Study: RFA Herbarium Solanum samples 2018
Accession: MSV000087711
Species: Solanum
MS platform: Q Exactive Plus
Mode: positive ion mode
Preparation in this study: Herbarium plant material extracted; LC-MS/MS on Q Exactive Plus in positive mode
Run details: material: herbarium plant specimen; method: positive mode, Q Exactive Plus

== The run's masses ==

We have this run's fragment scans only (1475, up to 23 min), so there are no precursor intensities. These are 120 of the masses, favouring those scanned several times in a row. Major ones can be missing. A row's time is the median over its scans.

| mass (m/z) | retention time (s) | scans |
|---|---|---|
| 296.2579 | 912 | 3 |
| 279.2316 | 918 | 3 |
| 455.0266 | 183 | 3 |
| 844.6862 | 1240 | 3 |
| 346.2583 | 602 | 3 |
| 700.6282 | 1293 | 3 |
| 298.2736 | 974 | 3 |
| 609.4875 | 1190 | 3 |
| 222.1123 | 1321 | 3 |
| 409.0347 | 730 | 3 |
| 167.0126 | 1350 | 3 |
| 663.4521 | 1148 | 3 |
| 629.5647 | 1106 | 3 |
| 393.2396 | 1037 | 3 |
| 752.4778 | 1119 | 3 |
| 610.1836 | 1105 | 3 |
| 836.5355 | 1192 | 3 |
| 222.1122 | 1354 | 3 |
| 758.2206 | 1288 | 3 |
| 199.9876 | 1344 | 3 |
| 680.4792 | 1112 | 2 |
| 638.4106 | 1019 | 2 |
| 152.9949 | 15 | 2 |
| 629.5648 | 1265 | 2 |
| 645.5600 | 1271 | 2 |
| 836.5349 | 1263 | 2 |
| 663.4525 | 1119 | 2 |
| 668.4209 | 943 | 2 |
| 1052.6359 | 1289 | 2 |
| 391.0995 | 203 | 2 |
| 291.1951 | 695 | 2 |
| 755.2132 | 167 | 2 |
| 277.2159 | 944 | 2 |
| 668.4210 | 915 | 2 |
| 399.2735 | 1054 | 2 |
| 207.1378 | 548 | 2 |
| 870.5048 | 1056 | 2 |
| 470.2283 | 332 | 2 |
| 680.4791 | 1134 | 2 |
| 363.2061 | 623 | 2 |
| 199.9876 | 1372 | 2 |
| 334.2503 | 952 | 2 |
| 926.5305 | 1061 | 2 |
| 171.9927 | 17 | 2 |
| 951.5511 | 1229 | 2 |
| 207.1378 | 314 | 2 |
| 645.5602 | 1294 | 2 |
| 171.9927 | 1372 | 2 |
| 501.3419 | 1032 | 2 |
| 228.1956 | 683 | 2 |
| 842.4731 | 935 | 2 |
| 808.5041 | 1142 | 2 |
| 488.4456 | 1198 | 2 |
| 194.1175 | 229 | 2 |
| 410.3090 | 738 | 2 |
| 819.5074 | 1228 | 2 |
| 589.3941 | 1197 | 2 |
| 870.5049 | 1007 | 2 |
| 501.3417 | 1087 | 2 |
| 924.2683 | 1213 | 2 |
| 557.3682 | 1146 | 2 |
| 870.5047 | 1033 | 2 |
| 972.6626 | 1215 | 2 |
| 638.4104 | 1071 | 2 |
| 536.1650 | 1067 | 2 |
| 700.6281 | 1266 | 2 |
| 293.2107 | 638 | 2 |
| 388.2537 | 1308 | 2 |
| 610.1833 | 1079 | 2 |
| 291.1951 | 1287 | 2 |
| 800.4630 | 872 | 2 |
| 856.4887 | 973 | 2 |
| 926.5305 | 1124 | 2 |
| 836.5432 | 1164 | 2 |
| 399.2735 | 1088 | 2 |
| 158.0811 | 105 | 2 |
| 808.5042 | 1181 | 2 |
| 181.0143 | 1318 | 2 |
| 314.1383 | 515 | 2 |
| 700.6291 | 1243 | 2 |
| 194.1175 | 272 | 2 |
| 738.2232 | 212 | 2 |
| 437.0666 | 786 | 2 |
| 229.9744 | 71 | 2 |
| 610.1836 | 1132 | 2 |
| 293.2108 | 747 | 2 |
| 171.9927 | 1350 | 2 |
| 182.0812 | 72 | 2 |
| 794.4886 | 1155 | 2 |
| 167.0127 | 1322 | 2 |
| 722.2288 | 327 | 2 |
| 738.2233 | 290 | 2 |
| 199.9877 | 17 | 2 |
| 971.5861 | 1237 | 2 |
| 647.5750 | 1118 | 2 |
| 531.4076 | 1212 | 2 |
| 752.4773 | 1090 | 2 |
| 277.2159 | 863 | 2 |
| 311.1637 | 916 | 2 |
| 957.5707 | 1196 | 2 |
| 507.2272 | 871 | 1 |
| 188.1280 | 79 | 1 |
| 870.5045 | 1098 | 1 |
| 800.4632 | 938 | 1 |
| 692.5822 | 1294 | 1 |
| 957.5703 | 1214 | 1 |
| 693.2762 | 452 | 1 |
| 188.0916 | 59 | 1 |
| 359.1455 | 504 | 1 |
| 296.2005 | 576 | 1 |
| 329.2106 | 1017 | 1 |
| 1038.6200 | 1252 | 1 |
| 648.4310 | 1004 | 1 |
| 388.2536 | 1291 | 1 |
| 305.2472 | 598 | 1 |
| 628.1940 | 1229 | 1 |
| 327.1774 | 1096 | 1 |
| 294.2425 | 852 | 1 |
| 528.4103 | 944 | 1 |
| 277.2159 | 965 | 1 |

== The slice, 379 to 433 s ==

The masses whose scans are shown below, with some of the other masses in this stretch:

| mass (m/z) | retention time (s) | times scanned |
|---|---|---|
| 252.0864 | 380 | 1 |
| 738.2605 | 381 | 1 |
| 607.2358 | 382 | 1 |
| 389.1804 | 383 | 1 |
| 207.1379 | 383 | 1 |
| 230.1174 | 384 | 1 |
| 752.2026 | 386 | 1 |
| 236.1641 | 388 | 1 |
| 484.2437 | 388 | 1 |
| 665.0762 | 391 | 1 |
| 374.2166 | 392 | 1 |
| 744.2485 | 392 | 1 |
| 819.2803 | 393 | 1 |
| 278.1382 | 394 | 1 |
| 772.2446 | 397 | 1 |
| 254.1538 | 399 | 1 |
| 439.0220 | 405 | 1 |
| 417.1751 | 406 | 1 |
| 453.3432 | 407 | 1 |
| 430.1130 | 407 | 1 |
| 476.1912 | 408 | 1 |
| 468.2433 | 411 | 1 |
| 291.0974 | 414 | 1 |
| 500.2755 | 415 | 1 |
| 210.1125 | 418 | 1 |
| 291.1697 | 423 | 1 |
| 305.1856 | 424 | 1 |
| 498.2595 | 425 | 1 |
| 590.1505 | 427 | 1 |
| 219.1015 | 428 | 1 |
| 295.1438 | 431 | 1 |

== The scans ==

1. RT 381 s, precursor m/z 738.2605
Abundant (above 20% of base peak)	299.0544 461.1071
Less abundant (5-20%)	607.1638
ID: Candidate ion formulas, none certain: C34H44NO17+, score 0.47.

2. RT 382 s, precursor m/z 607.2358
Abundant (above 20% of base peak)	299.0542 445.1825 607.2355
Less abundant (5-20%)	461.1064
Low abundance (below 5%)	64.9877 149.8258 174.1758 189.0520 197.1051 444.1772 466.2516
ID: Ion formula probably C28H40NaO13+. Confidence 0.71.
Ranked candidates for C28H40O13 [M+Na]+:
- COc1cc(CC(CO)C(CO)Cc2cc(OC)c(OC3OC(CO)C(O)C(O)C3O)c(OC)c2)cc(OC)c1O 0.17
- COCC(Cc1cc(OC)c(O)c(OC)c1)C(COC1OC(CO)C(O)C(O)C1O)Cc1cc(O)c(O)c(OC)c1 0.13
- none of these 0.70
Peak formulas, by exact mass:
- 299.0542 = C16H11O6+
- 445.1825 = C22H30NaO8+ loss of C6H10O5
- 461.1064 = C20H22NaO11+ loss of C8H18O2
- 607.2355 = precursor

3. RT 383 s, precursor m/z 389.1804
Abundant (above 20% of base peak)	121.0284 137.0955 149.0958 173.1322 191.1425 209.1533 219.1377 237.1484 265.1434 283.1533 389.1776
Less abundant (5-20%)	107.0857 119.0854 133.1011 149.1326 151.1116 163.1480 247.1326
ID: Ion formula probably C18H29O9+. Confidence 0.89.
Peak formulas, by exact mass:
- 107.0857 = C8H11+
- 119.0854 = C9H11+
- 121.0284 = C7H5O2+
- 133.1011 = C10H13+
- 137.0955 = C9H13O+
- 149.0958 = C10H13O+
- 149.1326 = C11H17+
- 151.1116 = C10H15O+
- 163.1480 = C12H19+
- 173.1322 = C13H17+
- 191.1425 = C13H19O+ loss of C5H10O8
- 209.1533 = C13H21O2+ loss of C5H8O7
- 219.1377 = C14H19O2+ loss of C4H10O7
- 237.1484 = C14H21O3+ loss of C4H8O6
- 247.1326 = C15H19O3+
- 265.1434 = C15H21O4+ loss of C3H8O5
- 283.1533 = C15H23O5+ loss of C3H6O4
- 389.1776 = precursor

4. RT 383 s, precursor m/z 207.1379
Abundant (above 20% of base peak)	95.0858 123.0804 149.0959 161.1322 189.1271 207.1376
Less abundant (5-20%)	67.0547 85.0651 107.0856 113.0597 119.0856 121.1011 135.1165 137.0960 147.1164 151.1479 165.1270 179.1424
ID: Ion formula C13H19O2+; adduct and structure open. Confidence 1.00.
Peak formulas, by exact mass:
- 67.0547 = C5H7+ loss of C8H12O2
- 85.0651 = C5H9O+ loss of C8H10O
- 95.0858 = C7H11+ loss of C6H8O2
- 107.0856 = C8H11+ loss of C5H8O2
- 113.0597 = C6H9O2+ loss of C7H10
- 119.0856 = C9H11+ loss of C4H8O2
- 121.1011 = C9H13+ loss of C4H6O2
- 123.0804 = C8H11O+ loss of C5H8O
- 135.1165 = C10H15+ loss of C3H4O2
- 137.0960 = C9H13O+ loss of C4H6O
- 147.1164 = C11H15+ loss of C2H4O2
- 149.0959 = C10H13O+ loss of C3H6O
- 151.1479 = C11H19+ loss of C2O2
- 161.1322 = C12H17+ loss of CH2O2
- 165.1270 = C11H17O+ loss of C2H2O
- 179.1424 = C12H19O+ loss of CO
- 189.1271 = C13H17O+ loss of H2O
- 207.1376 = precursor

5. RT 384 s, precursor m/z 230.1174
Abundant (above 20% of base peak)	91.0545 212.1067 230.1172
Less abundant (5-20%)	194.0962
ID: C14H16NO2+; most likely C14H15NO2 as [M+H]+. No structure assigned. Confidence 0.90.
Peak formulas, by exact mass:
- 91.0545 = C7H7+ loss of C7H9NO2
- 194.0962 = C14H12N+ loss of 2 H2O
- 212.1067 = C14H14NO+ loss of H2O
- 230.1172 = precursor

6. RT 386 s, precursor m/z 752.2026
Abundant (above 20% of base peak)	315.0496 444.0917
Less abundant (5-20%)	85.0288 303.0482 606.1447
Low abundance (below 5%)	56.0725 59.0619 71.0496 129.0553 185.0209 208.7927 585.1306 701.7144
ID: Mass differences fit C6H10O4 to 606.1447. Small ions: 85.0288 C4H5O2+.

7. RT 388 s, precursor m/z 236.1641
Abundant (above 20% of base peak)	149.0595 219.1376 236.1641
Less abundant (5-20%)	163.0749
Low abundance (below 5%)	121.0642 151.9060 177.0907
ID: Ion formula C14H22NO2+; adduct and structure open. Confidence 1.00.
Peak formulas, by exact mass:
- 149.0595 = C9H9O2+ loss of C5H13N
- 163.0749 = C10H11O2+ loss of C4H11N
- 177.0907 = C11H13O2+ loss of C3H9N
- 219.1376 = C14H19O2+ loss of NH3
- 236.1641 = precursor

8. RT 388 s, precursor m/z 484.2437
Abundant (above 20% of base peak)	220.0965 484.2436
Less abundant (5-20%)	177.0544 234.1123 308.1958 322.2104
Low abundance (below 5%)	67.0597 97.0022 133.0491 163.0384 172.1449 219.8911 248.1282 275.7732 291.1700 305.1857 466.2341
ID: Ion formula C26H34N3O6+; adduct and structure open. Confidence 1.00.
Peak formulas, by exact mass:
- 97.0022 = C3HN2O2+
- 133.0491 = C5H9O4+
- 163.0384 = C9H7O3+
- 172.1449 = C8H18N3O+
- 177.0544 = C10H9O3+
- 220.0965 = C12H14NO3+
- 234.1123 = C13H16NO3+
- 248.1282 = C14H18NO3+
- 291.1700 = C16H23N2O3+ loss of C10H11NO3
- 305.1857 = C17H25N2O3+ loss of C9H9NO3
- 308.1958 = C16H26N3O3+ loss of C10H8O3
- 466.2341 = C26H32N3O5+ loss of H2O
- 484.2436 = precursor

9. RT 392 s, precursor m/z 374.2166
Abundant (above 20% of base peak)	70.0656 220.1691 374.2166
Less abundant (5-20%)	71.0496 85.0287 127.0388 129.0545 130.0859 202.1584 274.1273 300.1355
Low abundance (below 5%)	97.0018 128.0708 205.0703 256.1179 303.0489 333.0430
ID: Small ions: 130.0859 C6H12NO2+, 129.0545 C6H9O3+, 127.0388 C6H7O3+, 85.0287 C4H5O2+.

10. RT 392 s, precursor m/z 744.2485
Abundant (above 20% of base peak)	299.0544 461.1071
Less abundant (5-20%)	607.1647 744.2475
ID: Ion formula probably C36H42NO16+. Confidence 0.74.
Peak formulas, by exact mass:
- 299.0544 = C16H11O6+
- 461.1071 = C22H21O11+
- 607.1647 = C28H31O15+ loss of C8H11NO
- 744.2475 = precursor

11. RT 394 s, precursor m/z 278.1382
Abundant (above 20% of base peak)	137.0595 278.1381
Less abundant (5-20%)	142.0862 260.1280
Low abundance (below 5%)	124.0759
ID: C15H20NO4+; most likely C15H19NO4 as [M+H]+. No structure assigned. Confidence 0.97.
Peak formulas, by exact mass:
- 124.0759 = C7H10NO+ loss of C8H10O3
- 137.0595 = C8H9O2+ loss of C7H11NO2
- 142.0862 = C7H12NO2+ loss of C8H8O2
- 260.1280 = C15H18NO3+ loss of H2O
- 278.1381 = precursor

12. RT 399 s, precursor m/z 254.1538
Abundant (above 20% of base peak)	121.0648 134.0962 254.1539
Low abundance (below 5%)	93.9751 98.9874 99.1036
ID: C17H20NO+; most likely C17H19NO as [M+H]+. No structure assigned. Confidence 0.90.
Peak formulas, by exact mass:
- 121.0648 = C8H9O+ loss of C9H11N
- 134.0962 = C9H12N+ loss of C8H8O
- 254.1539 = precursor

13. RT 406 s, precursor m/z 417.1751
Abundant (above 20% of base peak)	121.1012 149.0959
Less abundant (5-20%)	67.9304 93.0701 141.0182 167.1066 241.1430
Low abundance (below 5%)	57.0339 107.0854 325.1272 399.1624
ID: Ion formula C19H29O10+; adduct and structure open. Confidence 1.00.
Peak formulas, by exact mass:
- 93.0701 = C7H9+
- 121.1012 = C9H13+
- 141.0182 = C6H5O4+
- 149.0959 = C10H13O+
- 167.1066 = C10H15O2+
- 241.1430 = C13H21O4+ loss of C6H8O6
- 325.1272 = C16H21O7+ loss of C3H8O3

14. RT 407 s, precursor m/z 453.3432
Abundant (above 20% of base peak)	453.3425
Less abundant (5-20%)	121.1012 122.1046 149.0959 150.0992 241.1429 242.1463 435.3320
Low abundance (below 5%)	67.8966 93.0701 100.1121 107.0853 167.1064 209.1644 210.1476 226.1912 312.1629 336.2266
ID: C24H45N4O4+; most likely C24H44N4O4 as [M+H]+. No structure assigned. Confidence 0.77.
Ranked candidates for C24H44N4O4 [M+H]+:
- O=C1CCCCCNC(=O)CCCCCNC(=O)CCCCCNC(=O)CCCCCN1 0.43
- O=C1CCCCC(=O)NCCCCCCNC(=O)CCCCC(=O)NCCCCCCN1 0.16
- none of these 0.41
Peak formulas, by exact mass:
- 93.0701 = C7H9+
- 100.1121 = C6H14N+
- 107.0853 = C8H11+
- 121.1012 = C9H13+
- 149.0959 = C10H13O+
- 167.1064 = C10H15O2+
- 209.1644 = C12H21N2O+
- 210.1476 = C10H18N4O+•
- 226.1912 = C12H24N3O+
- 241.1429 = C13H21O4+
- 435.3320 = C24H43N4O3+ loss of H2O
- 453.3425 = precursor

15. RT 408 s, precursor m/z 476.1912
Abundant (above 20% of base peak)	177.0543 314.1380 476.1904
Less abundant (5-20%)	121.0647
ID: C24H30NO9+; most likely C24H29NO9 as [M+H]+. No structure assigned. Confidence 1.00.
Ranked candidates for C24H29NO9 [M+H]+:
- COc1cc(C=CC(=O)NCCc2ccc(O)cc2)ccc1OC1OC(CO)C(O)C(O)C1O 0.47
- N-feruloyl tyramine-4-O-glucoside, COc1cc(C=CC(=O)NCCc2ccc(OC3OC(CO)C(O)C(O)C3O)cc2)ccc1O 0.30
- none of these 0.23
Peak formulas, by exact mass:
- 121.0647 = C8H9O+
- 177.0543 = C10H9O3+
- 314.1380 = C18H20NO4+ loss of C6H10O5
- 476.1904 = precursor

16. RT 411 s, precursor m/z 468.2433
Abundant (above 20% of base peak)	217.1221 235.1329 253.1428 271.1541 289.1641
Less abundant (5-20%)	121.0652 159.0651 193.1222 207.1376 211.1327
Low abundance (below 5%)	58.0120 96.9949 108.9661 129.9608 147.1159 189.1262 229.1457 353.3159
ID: C20H38NO11+; most likely C20H34O11 as [M+NH4]+. No structure assigned. Confidence 0.92.
Peak formulas, by exact mass:
- 121.0652 = C8H9O+
- 159.0651 = C7H11O4+
- 193.1222 = C12H17O2+
- 207.1376 = C13H19O2+
- 211.1327 = C12H19O3+
- 217.1221 = C14H17O2+
- 235.1329 = C14H19O3+
- 253.1428 = C14H21O4+
- 271.1541 = C14H23O5+ loss of C6H15NO6
- 289.1641 = C14H25O6+ loss of C6H13NO5

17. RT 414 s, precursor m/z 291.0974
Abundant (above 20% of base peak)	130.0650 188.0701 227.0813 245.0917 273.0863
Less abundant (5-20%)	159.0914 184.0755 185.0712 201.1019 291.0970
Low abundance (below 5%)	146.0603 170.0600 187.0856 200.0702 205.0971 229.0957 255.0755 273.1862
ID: [M+H]+ of C14H14N2O5. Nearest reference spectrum Malonyltryptophan, O=C(O)CC(=O)NC(Cc1c[nH]c2ccccc12)C(=O)O; the fit is partial, so an isomer is as likely.
Peak formulas, by exact mass:
- 130.0650 = C9H8N+ loss of C5H7NO5
- 159.0914 = C10H11N2+ loss of C4H4O5
- 188.0701 = C11H10NO2+ loss of C3H5NO3
- 201.1019 = C12H13N2O+ loss of C2H2O4
- 205.0971 = C11H13N2O2+ loss of C3H2O3
- 227.0813 = C13H11N2O2+ loss of CH2O2 + H2O
- 245.0917 = C13H13N2O3+ loss of CH2O2
- 255.0755 = C14H11N2O3+ loss of 2 H2O
- 273.0863 = C14H13N2O4+ loss of H2O
- 291.0970 = precursor

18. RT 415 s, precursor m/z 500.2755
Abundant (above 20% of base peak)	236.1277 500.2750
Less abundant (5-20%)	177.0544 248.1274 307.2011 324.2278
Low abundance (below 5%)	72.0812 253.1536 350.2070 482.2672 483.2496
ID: C27H38N3O6+; most likely C27H37N3O6 as [M+H]+. No structure assigned. Confidence 0.97.
Ranked candidates for C27H37N3O6 [M+H]+:
- COc1cc(C=CC(=O)NCCCCNCCCNC(=O)CCc2ccc(O)c(OC)c2)ccc1O (in silico) 0.09
- COc1cc(C=CC(=O)N(CCCCN)CCCNC(=O)CCc2ccc(O)c(OC)c2)ccc1O (in silico) 0.05
- none of these 0.86
Peak formulas, by exact mass:
- 177.0544 = C10H9O3+
- 236.1277 = C13H18NO3+
- 248.1274 = C14H18NO3+
- 253.1536 = C13H21N2O3+
- 307.2011 = C17H27N2O3+ loss of C10H11NO3
- 324.2278 = C17H30N3O3+ loss of C10H8O3
- 500.2750 = precursor

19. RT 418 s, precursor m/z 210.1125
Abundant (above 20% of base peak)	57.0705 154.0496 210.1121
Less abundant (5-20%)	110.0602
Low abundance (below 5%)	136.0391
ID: C11H16NO3+; most likely C11H15NO3 as [M+H]+. No structure assigned. Confidence 0.98. Class: Benzene and substituted derivatives.
Peak formulas, by exact mass:
- 57.0705 = C4H9+ loss of C7H7NO3
- 110.0602 = C6H8NO+ loss of C5H8O2
- 154.0496 = C7H8NO3+ loss of C4H8
- 210.1121 = precursor

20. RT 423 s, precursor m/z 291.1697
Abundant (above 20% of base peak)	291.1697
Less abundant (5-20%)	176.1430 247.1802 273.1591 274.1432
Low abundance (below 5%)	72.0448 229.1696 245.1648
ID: C16H23N2O3+; most likely C16H22N2O3 as [M+H]+. No structure assigned. Confidence 0.97.
Peak formulas, by exact mass:
- 72.0448 = C3H6NO+
- 176.1430 = C12H18N+ loss of C4H5NO3
- 245.1648 = C15H21N2O+ loss of CH2O2
- 247.1802 = C15H23N2O+ loss of CO2
- 273.1591 = C16H21N2O2+ loss of H2O
- 274.1432 = C16H20NO3+ loss of NH3
- 291.1697 = precursor

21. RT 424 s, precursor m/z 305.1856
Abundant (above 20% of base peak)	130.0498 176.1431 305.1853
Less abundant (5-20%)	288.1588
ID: C17H25N2O3+; most likely C17H24N2O3 as [M+H]+. No structure assigned. Confidence 0.85.
Ranked candidates for C17H24N2O3 [M+H]+:
- NC(CCC(=O)Nc1ccc(C2CCCCC2)cc1)C(=O)O (in silico) 0.13
- none of these 0.87
Peak formulas, by exact mass:
- 130.0498 = C5H8NO3+ loss of C12H17N
- 176.1431 = C12H18N+ loss of C5H7NO3
- 288.1588 = C17H22NO3+ loss of NH3
- 305.1853 = precursor

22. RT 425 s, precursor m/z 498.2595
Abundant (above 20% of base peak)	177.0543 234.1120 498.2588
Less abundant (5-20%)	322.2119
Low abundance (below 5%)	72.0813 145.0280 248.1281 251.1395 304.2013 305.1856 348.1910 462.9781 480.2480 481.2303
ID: [M+H]+, C27H35N3O6, COc1cc(C=CC(=O)NCCCCNCCCNC(=O)C=Cc2ccc(O)c(OC)c2)ccc1O, Di-feruloyl-spermidine [level 2].
Peak formulas, by exact mass:
- 145.0280 = C9H5O2+
- 177.0543 = C10H9O3+ feruloyl acylium
- 234.1120 = C13H16NO3+ from *CCCNC(=O)C=Cc1ccc(O)c(OC)c1
- 305.1856 = C17H25N2O3+ loss of C10H11NO3
- 322.2119 = C17H28N3O3+ loss of C10H8O3
- 498.2588 = precursor

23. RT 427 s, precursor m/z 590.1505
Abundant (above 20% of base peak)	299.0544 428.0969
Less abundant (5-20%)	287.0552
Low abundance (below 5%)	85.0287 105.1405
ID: Mass differences fit C6H10O5 to 428.0969. Candidate ion formulas, none certain: C27H28NO14+, score 0.72. Assuming C27H28NO14+: peaks explained: 428.0969 C21H18NO9+, 299.0544 C16H11O6+, 287.0552 C15H11O6+, 85.0287 C4H5O2+.

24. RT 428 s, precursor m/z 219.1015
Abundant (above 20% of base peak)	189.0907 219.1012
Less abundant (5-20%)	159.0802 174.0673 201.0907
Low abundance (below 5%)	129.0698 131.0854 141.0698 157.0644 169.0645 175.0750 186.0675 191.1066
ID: Ion formula C13H15O3+; adduct and structure open. Confidence 1.00.
Peak formulas, by exact mass:
- 131.0854 = C10H11+ loss of C3H4O3
- 157.0644 = C11H9O+ loss of C2H6O2
- 159.0802 = C11H11O+ loss of C2H4O2
- 169.0645 = C12H9O+
- 174.0673 = C11H10O2+•
- 175.0750 = C11H11O2+ loss of C2H4O
- 189.0907 = C12H13O2+ loss of CH2O
- 191.1066 = C12H15O2+ loss of CO
- 201.0907 = C13H13O2+ loss of H2O
- 219.1012 = precursor

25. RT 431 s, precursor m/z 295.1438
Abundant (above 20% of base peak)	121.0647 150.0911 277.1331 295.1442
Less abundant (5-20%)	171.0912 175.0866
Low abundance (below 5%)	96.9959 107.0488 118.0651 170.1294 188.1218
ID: C18H19N2O2+; most likely C18H18N2O2 as [M+H]+. No structure assigned. Confidence 0.90.
Ranked candidates for C18H18N2O2 [M+H]+:
- O=C(CNCCc1ccc(O)cc1)c1c[nH]c2ccccc12 (in silico) 0.22
- none of these 0.78
Peak formulas, by exact mass:
- 107.0488 = C7H7O+ loss of C11H12N2O
- 121.0647 = C8H9O+ loss of C10H10N2O
- 150.0911 = C9H12NO+ loss of C9H7NO
- 171.0912 = C11H11N2+ loss of C7H8O2
- 175.0866 = C10H11N2O+ loss of C8H8O
- 277.1331 = C18H17N2O+ loss of H2O
- 295.1442 = precursor

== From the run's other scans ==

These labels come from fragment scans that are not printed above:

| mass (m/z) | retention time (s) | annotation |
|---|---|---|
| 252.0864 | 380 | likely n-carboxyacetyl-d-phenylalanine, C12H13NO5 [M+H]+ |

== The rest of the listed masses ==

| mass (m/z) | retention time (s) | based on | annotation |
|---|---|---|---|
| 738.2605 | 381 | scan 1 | unknown |
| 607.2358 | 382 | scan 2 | tentatively C28H40NaO13+ |
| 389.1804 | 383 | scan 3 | tentatively C18H29O9+ |
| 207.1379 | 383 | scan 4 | C13H19O2+ |
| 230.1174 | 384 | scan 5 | probably C14H15NO2 [M+H]+ |
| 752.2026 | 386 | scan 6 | unknown |
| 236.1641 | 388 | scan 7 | C14H22NO2+ |
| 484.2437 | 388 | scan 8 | C26H34N3O6+ |
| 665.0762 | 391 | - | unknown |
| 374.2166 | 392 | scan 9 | unknown |
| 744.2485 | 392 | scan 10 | tentatively C36H42NO16+ |
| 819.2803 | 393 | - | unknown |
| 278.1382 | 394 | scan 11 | probably C15H19NO4 [M+H]+ |
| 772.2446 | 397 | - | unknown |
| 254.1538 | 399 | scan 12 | probably C17H19NO [M+H]+ |
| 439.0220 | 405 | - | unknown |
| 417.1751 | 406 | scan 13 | C19H29O10+ |
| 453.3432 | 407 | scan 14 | probably C24H44N4O4 [M+H]+ |
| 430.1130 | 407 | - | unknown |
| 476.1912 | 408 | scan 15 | probably C24H29NO9 [M+H]+ |
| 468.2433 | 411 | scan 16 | probably C20H34O11 [M+NH4]+ |
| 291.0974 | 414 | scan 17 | tentatively Malonyltryptophan or an isomer, C14H14N2O5 [M+H]+ |
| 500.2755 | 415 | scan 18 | probably C27H37N3O6 [M+H]+ |
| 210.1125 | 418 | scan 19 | probably C11H15NO3 [M+H]+ |
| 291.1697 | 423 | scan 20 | probably C16H22N2O3 [M+H]+ |
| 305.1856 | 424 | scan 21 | probably C17H24N2O3 [M+H]+ |
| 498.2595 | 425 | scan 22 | putatively Di-feruloyl-spermidine, C27H35N3O6 [M+H]+ |
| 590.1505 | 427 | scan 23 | unknown |
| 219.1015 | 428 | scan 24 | C13H15O3+ |
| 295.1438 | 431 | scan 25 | probably C18H18N2O2 [M+H]+ |